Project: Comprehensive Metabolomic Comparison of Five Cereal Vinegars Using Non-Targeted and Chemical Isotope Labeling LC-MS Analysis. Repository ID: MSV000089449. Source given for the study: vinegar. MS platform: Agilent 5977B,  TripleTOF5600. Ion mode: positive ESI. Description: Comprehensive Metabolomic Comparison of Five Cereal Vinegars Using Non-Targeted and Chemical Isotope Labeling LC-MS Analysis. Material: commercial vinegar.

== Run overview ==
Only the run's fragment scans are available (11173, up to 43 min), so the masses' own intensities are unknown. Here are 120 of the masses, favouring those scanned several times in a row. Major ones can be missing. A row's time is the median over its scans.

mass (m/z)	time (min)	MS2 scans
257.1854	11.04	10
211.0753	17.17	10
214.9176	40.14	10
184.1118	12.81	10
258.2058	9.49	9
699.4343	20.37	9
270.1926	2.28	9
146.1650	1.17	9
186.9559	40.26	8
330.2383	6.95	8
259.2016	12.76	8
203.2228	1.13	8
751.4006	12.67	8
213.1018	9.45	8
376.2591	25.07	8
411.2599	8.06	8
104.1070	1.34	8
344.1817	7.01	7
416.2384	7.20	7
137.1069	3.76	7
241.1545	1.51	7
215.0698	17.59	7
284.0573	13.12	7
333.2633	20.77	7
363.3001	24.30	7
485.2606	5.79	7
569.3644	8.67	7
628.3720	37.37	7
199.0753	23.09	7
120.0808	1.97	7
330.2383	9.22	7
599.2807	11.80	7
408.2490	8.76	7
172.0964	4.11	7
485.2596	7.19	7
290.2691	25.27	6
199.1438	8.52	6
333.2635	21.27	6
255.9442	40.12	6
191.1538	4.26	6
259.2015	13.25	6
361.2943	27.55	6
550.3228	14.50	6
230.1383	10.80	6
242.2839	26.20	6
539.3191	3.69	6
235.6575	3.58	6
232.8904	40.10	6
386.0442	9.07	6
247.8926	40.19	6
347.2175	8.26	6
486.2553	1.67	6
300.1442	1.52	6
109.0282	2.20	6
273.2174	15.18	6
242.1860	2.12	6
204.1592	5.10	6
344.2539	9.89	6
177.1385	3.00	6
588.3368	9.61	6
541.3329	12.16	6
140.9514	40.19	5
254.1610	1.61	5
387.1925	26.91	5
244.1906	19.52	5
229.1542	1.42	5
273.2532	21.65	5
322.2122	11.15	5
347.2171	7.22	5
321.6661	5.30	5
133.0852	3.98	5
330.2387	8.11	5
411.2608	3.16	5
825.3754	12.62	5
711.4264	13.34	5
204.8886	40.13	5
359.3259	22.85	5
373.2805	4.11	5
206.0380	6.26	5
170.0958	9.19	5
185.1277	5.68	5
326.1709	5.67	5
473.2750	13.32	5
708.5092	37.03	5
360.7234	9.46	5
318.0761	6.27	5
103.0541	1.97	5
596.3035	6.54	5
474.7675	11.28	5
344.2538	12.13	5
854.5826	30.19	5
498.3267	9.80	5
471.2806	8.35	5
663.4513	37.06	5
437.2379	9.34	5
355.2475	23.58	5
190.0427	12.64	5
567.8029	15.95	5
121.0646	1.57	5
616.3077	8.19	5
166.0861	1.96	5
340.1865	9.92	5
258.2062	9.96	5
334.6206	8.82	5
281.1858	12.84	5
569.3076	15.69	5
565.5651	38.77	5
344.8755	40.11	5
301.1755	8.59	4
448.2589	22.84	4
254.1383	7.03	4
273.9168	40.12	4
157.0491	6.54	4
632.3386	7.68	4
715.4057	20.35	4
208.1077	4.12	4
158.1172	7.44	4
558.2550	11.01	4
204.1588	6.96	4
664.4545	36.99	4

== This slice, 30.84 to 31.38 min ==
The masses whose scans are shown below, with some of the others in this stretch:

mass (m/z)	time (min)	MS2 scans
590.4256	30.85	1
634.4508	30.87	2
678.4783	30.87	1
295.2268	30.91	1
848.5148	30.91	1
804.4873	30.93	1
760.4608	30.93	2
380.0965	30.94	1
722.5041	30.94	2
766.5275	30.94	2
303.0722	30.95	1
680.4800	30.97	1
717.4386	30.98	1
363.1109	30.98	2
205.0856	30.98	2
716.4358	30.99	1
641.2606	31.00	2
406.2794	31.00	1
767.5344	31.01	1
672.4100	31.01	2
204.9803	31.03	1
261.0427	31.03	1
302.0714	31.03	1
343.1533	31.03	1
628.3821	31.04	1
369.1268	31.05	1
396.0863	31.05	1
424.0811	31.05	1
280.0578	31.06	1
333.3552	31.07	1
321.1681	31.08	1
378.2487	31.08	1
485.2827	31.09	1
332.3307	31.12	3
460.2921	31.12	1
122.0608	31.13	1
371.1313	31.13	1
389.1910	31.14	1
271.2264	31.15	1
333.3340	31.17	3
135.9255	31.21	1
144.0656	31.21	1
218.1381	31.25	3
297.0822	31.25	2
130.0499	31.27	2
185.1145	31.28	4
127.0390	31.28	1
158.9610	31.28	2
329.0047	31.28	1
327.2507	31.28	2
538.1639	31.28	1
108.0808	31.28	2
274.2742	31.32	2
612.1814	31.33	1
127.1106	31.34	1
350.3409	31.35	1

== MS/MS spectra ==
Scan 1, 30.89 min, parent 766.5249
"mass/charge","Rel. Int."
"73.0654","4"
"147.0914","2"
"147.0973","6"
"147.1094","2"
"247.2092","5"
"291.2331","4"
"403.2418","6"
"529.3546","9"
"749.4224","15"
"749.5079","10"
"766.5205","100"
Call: Small ions: 147.0914 C9H11N2+, 73.0654 C4H9O+.

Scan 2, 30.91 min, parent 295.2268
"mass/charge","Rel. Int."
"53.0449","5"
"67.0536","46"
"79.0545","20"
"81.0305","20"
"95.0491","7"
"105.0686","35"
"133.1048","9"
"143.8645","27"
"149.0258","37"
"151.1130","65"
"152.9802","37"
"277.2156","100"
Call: Ion formula C18H31O3+; adduct and structure open. (p = 0.97).
Peak assignments: m/z 277.2156 C18H29O2+; m/z 151.1130 C10H15O+; m/z 95.0491 C6H7O+; m/z 79.0545 C6H7+; m/z 67.0536 C5H7+

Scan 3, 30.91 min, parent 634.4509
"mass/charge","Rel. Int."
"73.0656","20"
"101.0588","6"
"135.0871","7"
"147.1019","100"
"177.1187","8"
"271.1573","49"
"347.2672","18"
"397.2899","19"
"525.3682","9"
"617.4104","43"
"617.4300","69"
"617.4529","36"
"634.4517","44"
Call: Ion formula C33H64NO10+; adduct and structure open. (p = 0.96).
Peak assignments: m/z 634.4517 precursor; m/z 617.4300 C33H61O10+; m/z 271.1573 C17H21NO2+•; m/z 147.1019 C7H15O3+; m/z 101.0588 C5H9O2+; m/z 73.0656 C4H9O+

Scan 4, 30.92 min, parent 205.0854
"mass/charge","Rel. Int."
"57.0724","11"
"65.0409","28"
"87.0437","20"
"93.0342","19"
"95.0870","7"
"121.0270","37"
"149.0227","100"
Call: [M+H-H2O]+ of C12H14O4; best candidate, uncertain: Monobutyl phthalate, CCCCOC(=O)c1ccccc1C(=O)O. (p = 0.68). Likely class: Benzene and substituted derivatives.
Peak assignments: m/z 149.0227 C8H5O3+; m/z 93.0342 C6H5O+; m/z 87.0437 C4H7O2+
Candidates for C12H14O4 [M+H-H2O]+, with the chance of each: 68% Monobutyl phthalate, CCCCOC(=O)c1ccccc1C(=O)O; 32% not listed

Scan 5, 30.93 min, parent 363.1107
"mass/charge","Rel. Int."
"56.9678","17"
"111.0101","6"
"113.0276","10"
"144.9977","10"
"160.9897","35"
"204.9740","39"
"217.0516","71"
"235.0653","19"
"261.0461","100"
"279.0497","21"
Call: Likely metal adduct ion. (p = 0.54)

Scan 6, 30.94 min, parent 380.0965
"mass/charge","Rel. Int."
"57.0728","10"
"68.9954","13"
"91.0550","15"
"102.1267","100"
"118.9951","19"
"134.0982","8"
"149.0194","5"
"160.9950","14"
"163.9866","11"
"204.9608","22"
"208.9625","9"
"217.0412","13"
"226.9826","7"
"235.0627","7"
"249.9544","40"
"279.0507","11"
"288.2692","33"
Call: Small ions: 102.1267 C6H16N+, 91.0550 C7H7+.

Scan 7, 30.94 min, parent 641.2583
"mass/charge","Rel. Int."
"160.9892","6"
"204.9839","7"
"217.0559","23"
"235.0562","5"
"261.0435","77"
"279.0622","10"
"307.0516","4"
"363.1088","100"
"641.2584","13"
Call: Tentative formulas, best first: C29H46NaO12S+, score 0.11.

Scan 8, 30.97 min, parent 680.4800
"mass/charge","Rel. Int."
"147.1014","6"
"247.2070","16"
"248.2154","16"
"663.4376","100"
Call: Tentative formulas, best first: C42H67NO4P+, score 0.13.

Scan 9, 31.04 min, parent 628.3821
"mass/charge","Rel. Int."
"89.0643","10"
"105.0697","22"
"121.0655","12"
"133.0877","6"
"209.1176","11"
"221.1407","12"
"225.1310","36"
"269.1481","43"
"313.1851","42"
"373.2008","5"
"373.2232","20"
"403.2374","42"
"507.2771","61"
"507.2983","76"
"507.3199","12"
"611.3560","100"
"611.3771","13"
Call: Precursor loses NH3 to 611.3560. Small ions: 121.0655 C8H9O+, 105.0697 C8H9+.

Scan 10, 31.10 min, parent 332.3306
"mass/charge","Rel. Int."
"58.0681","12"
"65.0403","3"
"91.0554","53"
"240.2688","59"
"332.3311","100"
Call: [M]+ of C23H42N: Benzyl-dimethyl-tetradecylammonium, CCCCCCCCCCCCCC[N+](C)(C)Cc1ccccc1, or an isomer much like it. (p = 0.96).
Peak assignments: m/z 332.3311 precursor; m/z 240.2688 C16H34N+; m/z 91.0554 C7H7+

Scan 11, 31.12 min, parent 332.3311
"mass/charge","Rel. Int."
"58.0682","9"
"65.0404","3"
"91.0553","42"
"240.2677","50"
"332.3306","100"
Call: [M]+ of C23H42N: Benzyl-dimethyl-tetradecylammonium, CCCCCCCCCCCCCC[N+](C)(C)Cc1ccccc1, or an isomer much like it. (p = 0.96).
Peak assignments: m/z 332.3306 precursor; m/z 240.2677 C16H34N+; m/z 91.0553 C7H7+

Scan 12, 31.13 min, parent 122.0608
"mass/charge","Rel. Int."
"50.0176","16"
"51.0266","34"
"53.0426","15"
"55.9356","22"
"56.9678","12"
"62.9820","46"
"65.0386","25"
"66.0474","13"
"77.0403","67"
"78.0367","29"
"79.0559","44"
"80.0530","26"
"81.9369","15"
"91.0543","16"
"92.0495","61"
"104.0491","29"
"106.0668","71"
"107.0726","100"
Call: Precursor loses CH2O to 92.0495, HNCO to 79.0559, CH3NO to 77.0403. Small ions: 104.0491 C7H6N+, 92.0495 C6H6N+, 91.0543 C7H7+, 65.0386 C5H5+.

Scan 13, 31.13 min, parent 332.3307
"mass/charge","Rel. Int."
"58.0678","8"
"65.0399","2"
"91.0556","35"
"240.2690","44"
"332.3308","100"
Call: [M]+ of C23H42N; a weak lead is Benzyl-dimethyl-tetradecylammonium, CCCCCCCCCCCCCC[N+](C)(C)Cc1ccccc1 or something close to it. This spectrum alone may not be enough to confirm it. (p = 0.65).
Peak assignments: m/z 332.3308 precursor; m/z 240.2690 C16H34N+

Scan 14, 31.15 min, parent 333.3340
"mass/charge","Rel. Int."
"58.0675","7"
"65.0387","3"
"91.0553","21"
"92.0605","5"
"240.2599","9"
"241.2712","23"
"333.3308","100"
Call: Ion formula C23H42N+; adduct and structure open. The selected precursor is its M+1 isotope peak.

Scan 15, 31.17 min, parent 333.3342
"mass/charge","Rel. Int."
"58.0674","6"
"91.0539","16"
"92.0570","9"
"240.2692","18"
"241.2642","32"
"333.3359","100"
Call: Ion formula C23H42N+; adduct and structure open. The selected precursor is its M+1 isotope peak.

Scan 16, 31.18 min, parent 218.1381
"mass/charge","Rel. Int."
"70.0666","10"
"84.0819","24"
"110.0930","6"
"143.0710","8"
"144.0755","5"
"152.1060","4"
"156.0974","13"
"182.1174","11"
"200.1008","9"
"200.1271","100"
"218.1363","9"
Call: Ion formula C10H20NO4+; adduct and structure open. (p = 1.00).
Peak assignments: m/z 200.1271 C10H18NO3+; m/z 182.1174 C10H16NO2+; m/z 152.1060 C9H14NO+; m/z 143.0710 C7H11O3+; m/z 84.0819 C5H10N+

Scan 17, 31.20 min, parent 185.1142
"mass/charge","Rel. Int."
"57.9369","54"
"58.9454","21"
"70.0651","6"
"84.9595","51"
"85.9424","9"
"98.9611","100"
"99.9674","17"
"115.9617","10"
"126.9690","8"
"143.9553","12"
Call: Likely inorganic or metal-containing ion. (p = 0.80)

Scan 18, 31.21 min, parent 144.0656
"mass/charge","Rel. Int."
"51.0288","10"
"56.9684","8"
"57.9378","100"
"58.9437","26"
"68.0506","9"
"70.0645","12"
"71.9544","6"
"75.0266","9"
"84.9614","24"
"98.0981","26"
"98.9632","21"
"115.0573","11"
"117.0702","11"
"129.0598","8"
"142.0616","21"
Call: Precursor loses C2H2O3 to 70.0645. Small ions: 70.0645 C4H8N+, 68.0506 C4H6N+.

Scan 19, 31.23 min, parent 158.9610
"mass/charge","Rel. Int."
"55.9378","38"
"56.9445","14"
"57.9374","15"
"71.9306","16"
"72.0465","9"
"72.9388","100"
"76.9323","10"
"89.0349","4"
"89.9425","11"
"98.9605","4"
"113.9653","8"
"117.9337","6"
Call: Likely inorganic or metal-containing ion. (p = 0.80)

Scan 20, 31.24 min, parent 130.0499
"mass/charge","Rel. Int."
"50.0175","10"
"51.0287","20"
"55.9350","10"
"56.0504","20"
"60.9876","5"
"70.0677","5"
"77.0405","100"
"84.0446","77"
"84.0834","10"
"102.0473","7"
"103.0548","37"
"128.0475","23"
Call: Ion formula C5H8NO3+; adduct and structure open.

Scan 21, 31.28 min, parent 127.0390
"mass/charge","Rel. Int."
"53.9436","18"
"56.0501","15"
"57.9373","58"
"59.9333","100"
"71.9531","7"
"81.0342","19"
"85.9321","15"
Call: Best ion formula, uncertain: C6H7O3+. This spectrum alone may not be enough to confirm it. Some main peaks are unassigned, so the spectrum may be mixed.

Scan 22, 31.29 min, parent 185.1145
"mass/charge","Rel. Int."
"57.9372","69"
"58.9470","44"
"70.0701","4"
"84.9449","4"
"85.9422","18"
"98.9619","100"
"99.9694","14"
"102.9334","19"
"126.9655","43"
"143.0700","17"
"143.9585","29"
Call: Likely inorganic or metal-containing ion. (p = 0.80)

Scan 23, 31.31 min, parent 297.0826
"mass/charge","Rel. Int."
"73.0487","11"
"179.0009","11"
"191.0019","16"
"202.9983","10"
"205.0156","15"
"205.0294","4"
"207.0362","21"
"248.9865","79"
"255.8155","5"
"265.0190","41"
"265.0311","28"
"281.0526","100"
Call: Likely siloxane background ion. (p = 0.95)

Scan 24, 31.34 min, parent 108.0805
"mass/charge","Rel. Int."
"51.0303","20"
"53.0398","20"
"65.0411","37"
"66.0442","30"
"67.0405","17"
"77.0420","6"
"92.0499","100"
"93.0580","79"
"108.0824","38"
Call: Likely formula C7H9N ([M+H]+, ion C7H10N+). (p = 0.90).
Peak assignments: m/z 93.0580 C6H7N+•; m/z 92.0499 C6H6N+; m/z 53.0398 C4H5+

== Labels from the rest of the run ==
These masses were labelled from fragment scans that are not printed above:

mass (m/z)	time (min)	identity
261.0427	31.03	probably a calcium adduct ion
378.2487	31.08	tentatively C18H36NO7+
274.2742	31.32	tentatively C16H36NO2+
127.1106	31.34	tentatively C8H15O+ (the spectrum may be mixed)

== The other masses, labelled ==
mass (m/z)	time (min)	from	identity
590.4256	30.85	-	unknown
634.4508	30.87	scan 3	C33H64NO10+, in a PEG-type series, so probably a contaminant
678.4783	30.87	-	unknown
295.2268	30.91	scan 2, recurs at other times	C18H31O3+ (perhaps background, or a peak's tail)
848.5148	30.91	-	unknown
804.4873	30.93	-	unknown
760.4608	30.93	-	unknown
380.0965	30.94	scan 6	unknown
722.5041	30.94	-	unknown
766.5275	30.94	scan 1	unknown
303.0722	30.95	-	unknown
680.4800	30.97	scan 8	unknown
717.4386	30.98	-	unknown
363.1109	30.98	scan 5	probably a metal adduct ion
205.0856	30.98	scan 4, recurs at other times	tentatively Monobutyl phthalate, C12H14O4 [M+H-H2O]+, usually a lab contaminant (perhaps background, or a peak's tail)
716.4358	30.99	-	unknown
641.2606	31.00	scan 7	unknown
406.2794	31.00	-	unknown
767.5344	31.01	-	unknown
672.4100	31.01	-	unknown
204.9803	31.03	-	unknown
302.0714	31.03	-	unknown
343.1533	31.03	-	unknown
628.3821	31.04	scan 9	unknown
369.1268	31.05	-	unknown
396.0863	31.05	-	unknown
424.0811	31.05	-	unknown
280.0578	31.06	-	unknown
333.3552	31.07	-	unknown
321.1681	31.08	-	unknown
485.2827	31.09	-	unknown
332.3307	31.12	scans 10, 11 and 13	Benzyl-dimethyl-tetradecylammonium or an isomer, C23H42N [M]+, usually a lab contaminant
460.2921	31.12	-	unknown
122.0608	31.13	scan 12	unknown
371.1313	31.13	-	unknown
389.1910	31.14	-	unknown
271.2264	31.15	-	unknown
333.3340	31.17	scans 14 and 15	perhaps an isotope peak of C23H42N+
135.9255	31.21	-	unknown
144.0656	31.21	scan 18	unknown
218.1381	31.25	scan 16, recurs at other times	C10H20NO4+ (perhaps background, or a peak's tail)
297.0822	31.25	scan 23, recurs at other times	probably a siloxane background ion (perhaps background, or a peak's tail)
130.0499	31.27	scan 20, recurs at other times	probably C5H8NO3+ (perhaps background, or a peak's tail)
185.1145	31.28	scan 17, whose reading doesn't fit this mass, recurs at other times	unknown (perhaps background, or a peak's tail)
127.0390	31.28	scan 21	tentatively C6H7O3+ (the spectrum may be mixed)
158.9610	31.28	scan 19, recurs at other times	probably an inorganic or metal-containing ion (perhaps background, or a peak's tail)
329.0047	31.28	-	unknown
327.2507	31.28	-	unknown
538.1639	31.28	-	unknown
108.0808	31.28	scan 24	probably C7H9N [M+H]+
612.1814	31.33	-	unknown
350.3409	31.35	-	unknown